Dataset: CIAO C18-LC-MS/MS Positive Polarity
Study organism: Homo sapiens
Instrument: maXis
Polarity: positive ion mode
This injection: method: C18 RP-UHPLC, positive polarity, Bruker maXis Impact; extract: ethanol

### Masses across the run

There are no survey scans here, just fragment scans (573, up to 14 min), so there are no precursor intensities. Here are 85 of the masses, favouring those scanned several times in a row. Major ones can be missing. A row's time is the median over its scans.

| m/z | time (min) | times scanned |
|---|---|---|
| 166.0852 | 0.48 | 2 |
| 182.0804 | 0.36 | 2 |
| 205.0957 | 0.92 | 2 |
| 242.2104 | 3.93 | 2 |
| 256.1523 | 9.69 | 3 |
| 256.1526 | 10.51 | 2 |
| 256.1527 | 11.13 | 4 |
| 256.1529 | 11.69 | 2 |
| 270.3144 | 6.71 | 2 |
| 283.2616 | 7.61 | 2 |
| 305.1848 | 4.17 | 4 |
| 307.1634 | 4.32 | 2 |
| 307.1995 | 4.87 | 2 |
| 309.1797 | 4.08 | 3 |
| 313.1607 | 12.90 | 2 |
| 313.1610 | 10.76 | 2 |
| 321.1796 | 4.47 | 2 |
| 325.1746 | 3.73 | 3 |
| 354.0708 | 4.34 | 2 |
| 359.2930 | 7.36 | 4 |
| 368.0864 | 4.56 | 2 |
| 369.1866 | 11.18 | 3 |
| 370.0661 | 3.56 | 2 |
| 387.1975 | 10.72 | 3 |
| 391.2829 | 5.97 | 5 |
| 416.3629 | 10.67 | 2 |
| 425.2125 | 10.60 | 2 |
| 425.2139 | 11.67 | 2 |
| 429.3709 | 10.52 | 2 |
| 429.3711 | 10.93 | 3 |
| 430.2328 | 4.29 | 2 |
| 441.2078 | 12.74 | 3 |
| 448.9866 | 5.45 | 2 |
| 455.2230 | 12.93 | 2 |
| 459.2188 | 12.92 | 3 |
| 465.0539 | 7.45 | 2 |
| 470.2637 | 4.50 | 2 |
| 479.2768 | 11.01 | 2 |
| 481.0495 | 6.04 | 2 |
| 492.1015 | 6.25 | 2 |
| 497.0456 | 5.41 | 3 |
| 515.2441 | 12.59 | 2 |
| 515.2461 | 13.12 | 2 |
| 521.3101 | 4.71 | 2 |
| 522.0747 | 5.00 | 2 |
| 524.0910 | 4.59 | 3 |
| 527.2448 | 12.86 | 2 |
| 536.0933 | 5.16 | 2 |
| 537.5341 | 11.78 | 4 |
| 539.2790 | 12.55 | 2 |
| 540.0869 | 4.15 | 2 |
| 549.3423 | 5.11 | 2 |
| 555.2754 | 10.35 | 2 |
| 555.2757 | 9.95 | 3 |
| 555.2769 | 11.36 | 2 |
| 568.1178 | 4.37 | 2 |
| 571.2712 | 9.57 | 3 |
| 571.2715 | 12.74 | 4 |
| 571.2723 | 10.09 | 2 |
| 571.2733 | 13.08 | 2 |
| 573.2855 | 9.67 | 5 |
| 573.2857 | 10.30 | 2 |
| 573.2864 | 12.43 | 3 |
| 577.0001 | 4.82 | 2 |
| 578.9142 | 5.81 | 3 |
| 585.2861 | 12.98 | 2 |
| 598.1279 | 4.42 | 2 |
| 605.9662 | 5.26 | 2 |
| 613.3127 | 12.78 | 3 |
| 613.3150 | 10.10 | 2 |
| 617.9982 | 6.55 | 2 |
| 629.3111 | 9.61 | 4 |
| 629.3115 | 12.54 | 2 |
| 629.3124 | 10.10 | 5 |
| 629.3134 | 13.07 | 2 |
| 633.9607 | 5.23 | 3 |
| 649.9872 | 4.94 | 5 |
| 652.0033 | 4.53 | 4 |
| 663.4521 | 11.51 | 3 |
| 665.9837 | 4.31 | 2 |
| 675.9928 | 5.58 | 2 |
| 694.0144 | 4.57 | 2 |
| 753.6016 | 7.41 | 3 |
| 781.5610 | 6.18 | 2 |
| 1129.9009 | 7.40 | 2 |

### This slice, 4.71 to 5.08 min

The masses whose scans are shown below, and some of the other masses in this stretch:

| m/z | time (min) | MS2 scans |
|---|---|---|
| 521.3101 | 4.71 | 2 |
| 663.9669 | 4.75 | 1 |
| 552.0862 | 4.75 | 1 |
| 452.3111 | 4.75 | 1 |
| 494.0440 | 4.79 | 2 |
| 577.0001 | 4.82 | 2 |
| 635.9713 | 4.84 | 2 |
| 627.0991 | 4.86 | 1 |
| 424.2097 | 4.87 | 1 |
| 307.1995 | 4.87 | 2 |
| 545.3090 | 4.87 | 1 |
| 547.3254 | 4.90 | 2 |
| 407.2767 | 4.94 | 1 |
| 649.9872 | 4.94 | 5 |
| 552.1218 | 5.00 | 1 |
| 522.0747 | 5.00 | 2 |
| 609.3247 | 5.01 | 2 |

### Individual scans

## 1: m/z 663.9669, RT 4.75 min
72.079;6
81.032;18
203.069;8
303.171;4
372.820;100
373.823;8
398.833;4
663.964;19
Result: Reads as inorganic or metal-containing ion. Confidence 0.80.

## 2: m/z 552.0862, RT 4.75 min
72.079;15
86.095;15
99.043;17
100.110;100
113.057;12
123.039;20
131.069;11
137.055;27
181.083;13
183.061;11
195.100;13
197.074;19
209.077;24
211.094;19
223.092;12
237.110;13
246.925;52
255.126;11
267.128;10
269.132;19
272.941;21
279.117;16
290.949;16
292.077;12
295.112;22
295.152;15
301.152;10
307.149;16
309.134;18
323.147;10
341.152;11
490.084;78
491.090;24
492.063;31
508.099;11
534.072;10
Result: Mass differences fit H2O to 534.072, C2H4O2 to 492.063. Fragments with one fitting formula: 100.110 C6H14N+, 86.095 C5H12N+, 72.079 C4H10N+. No formula scored well. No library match.

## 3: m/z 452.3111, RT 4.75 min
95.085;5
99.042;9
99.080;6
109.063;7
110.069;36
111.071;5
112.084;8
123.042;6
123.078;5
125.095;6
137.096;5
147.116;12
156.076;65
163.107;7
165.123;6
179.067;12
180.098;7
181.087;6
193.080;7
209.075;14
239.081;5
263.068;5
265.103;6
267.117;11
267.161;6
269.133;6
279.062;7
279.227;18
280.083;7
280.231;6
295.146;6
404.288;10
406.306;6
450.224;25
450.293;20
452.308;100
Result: Best ion formula, uncertain: C24H42N3O5+. Confidence 0.59.
Peaks: 95.085 C7H11+; 99.080 C6H11O+; 109.063 C7H9O+; 110.069 C5H8N3+; 125.095 C8H13O+; 147.116 C11H15+; 163.107 C9H13N3+•; 179.067 C10H11O3+; 193.080 C6H13N2O5+; 239.081 C14H11N2O2+; 267.117 C12H17N3O4+•; 404.288 C23H38N3O3+ loss of CH4O2; 452.308 precursor
Ranked candidates for C24H41N3O5 [M+H]+: 0.12 O=C(O)CCCCCCCCCCCCCCCCC(=O)NC(Cc1cnc[nH]1)C(=O)O (in silico); 0.88 not listed

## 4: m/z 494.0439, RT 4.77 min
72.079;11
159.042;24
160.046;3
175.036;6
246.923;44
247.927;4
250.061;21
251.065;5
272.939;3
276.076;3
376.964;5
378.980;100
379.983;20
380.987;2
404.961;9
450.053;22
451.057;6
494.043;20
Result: Mass differences fit CO2 to 450.053. Fragments with one fitting formula: 72.079 C4H10N+. No formula scored well. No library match.

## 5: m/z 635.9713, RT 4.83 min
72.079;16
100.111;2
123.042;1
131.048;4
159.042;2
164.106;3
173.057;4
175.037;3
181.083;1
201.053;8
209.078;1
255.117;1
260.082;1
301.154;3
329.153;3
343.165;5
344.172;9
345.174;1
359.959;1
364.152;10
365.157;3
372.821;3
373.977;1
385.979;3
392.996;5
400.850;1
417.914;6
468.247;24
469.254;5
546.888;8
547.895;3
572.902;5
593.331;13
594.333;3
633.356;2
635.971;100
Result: Fragments with one fitting formula: 164.106 C10H14NO+, 100.111 C6H14N+, 72.079 C4H10N+. No formula scored well. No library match.

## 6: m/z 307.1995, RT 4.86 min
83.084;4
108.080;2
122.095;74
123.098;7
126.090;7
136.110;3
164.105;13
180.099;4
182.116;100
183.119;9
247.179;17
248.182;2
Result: Best ion formula, uncertain: C17H27N2O3+. Confidence 0.51.
Peaks: 122.095 C8H12N+; 126.090 C7H12NO+; 164.105 C10H14NO+; 180.099 C10H14NO2+; 182.116 C10H16NO2+; 247.179 C15H23N2O+ loss of C2H4O2

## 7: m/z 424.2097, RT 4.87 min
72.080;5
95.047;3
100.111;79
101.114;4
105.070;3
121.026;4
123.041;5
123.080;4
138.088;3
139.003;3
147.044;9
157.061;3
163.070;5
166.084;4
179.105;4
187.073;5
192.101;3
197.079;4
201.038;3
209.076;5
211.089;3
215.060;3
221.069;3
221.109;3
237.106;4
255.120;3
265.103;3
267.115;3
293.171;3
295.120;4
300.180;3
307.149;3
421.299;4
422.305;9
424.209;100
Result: Best ion formula, uncertain: C25H30NO5+. This scan alone may not settle the call. Confidence 0.78.
Peaks: 72.080 C4H10N+; 100.111 C6H14N+; 121.026 C7H5O2+; 166.084 C9H12NO2+; 179.105 C11H15O2+; 187.073 C12H11O2+; 424.209 precursor

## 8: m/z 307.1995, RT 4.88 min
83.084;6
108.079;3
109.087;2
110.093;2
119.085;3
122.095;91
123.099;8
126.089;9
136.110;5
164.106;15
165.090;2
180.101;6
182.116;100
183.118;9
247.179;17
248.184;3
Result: Best ion formula, uncertain: C17H27N2O3+. Confidence 0.51.
Peaks: 83.084 C6H11+; 122.095 C8H12N+; 126.089 C7H12NO+; 136.110 C9H14N+; 164.106 C10H14NO+; 180.101 C10H14NO2+; 182.116 C10H16NO2+; 247.179 C15H23N2O+ loss of C2H4O2

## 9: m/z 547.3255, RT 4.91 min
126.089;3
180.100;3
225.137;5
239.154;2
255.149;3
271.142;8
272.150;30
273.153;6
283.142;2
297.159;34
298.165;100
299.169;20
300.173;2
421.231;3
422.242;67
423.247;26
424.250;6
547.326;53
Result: C32H43N4O4+; most likely C32H42N4O4 as [M+H]+. No structure assigned. This scan alone may not settle the call. Confidence 0.71.
Peaks: 225.137 C15H17N2+; 271.142 C16H19N2O2+; 272.150 C16H20N2O2+•; 298.165 C18H22N2O2+•; 547.326 precursor

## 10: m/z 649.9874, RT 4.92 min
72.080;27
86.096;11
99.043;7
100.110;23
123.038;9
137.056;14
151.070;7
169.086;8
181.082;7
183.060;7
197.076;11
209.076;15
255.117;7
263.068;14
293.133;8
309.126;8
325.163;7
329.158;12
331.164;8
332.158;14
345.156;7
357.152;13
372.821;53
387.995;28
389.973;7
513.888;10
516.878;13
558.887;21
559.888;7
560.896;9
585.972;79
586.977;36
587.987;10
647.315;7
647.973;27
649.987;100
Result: Fragments with one fitting formula: 100.110 C6H14N+, 86.096 C5H12N+, 72.080 C4H10N+. No formula scored well. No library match.

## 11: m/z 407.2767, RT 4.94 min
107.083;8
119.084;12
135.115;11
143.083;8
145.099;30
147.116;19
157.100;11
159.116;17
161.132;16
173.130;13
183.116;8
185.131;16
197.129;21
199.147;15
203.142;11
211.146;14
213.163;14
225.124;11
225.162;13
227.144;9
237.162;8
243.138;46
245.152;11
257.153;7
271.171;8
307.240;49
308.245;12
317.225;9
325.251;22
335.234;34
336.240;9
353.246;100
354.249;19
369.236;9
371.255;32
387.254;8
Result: 3-alpha-7-beta-12-keto, CC(CCC(=O)O)C1CCC2C3C(O)CC4CC(O)CCC4(C)C3CC(=O)C12C or a close isomer (C24H38O5, [M+H]+). Confidence 0.93. Likely class: Steroids and steroid derivatives.
Peaks: 119.084 C9H11+; 135.115 C10H15+; 145.099 C11H13+; 147.116 C11H15+; 157.100 C12H13+; 159.116 C12H15+; 161.132 C12H17+; 173.130 C13H17+; 183.116 C14H15+; 185.131 C14H17+; 199.147 C15H19+; 203.142 C14H19O+; 211.146 C16H19+; 213.163 C16H21+; 245.152 C16H21O2+; 307.240 C23H31+; 317.225 C24H29+; 325.251 C23H33O+; 335.234 C24H31O+; 353.246 C24H33O2+ loss of 3 H2O; 371.255 C24H35O3+ loss of 2 H2O
Ranked candidates for C24H38O5 [M+H]+: 0.39 3-alpha-7-beta-12-keto, CC(CCC(=O)O)C1CCC2C3C(O)CC4CC(O)CCC4(C)C3CC(=O)C12C; 0.03 CC(CCC(=O)O)C1CC(=O)C2C3CCC4CC(O)CCC4(C)C3CC(O)C12C; 0.58 not listed

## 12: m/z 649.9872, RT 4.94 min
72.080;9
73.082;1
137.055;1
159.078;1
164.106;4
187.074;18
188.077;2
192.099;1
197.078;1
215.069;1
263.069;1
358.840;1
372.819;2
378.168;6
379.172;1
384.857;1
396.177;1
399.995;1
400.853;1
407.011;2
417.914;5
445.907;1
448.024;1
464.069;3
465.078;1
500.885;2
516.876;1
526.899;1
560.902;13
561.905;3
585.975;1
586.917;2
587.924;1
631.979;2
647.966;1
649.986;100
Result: Fragments with one fitting formula: 72.080 C4H10N+. Formula candidates: C21H18BrFN3O15+, score 0.15. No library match.

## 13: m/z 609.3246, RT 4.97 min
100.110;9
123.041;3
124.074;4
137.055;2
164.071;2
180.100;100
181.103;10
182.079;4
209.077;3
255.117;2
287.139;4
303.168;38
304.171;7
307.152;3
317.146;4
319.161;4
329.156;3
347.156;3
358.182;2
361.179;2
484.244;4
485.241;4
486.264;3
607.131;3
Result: C33H45N4O7+; most likely C33H44N4O7 as [M+H]+. No structure assigned. Confidence 0.84. Likely class: Tetrapyrroles and derivatives.
Peaks: 100.110 C6H14N+; 124.074 C7H10NO+; 180.100 C10H14NO2+; 182.079 C9H12NO3+; 303.168 C17H23N2O3+; 317.146 C17H21N2O4+

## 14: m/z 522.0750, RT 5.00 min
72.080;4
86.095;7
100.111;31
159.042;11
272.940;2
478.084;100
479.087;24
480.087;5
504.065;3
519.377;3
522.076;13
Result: Mass differences fit CO2 to 478.084. Fragments with one fitting formula: 100.111 C6H14N+, 86.095 C5H12N+. No formula scored well. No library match.

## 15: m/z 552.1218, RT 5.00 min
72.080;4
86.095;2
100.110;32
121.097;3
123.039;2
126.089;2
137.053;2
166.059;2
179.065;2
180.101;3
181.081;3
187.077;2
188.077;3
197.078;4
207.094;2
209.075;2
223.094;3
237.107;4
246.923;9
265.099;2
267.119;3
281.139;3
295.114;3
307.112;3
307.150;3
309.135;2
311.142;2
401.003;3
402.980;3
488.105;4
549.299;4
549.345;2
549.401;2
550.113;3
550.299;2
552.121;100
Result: Mass differences fit CH2O2 + H2O to 488.105. Fragments with one fitting formula: 100.110 C6H14N+, 86.095 C5H12N+, 72.080 C4H10N+. No formula scored well. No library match.

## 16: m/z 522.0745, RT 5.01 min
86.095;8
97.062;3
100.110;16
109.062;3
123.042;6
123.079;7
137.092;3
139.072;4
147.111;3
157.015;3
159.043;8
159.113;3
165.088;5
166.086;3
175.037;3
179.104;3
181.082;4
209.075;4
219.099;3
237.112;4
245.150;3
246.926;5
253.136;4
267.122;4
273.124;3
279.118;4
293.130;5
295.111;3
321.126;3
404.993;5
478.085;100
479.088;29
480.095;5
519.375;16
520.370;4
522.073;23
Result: Mass differences fit CO2 to 478.085. Fragments with one fitting formula: 100.110 C6H14N+, 86.095 C5H12N+. No formula scored well. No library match.

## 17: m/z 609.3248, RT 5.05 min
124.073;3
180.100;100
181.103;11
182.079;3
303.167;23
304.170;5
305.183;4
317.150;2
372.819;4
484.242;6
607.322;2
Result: C33H45N4O7+; most likely C33H44N4O7 as [M+H]+. No structure assigned. Confidence 0.85. Likely class: Tetrapyrroles and derivatives.
Peaks: 180.100 C10H14NO2+; 303.167 C17H23N2O3+; 305.183 C17H25N2O3+

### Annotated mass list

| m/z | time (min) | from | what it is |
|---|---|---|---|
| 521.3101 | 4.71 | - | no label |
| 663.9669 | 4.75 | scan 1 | probably an inorganic or metal-containing ion |
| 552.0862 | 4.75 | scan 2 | no label |
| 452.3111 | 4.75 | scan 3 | tentatively C24H42N3O5+ |
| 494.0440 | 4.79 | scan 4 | no label |
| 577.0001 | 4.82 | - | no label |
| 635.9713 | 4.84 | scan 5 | no label |
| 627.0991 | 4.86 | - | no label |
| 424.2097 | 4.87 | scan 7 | tentatively C25H30NO5+ |
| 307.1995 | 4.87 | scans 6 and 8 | tentatively C17H27N2O3+ |
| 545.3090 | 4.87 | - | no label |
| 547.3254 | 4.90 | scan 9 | probably C32H42N4O4 [M+H]+ |
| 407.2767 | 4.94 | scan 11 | 3-alpha-7-beta-12-keto or an isomer, C24H38O5 [M+H]+ |
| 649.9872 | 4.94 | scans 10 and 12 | no label |
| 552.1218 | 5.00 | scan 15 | no label |
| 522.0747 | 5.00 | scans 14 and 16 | no label |
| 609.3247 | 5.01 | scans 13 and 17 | probably C33H44N4O7 [M+H]+ |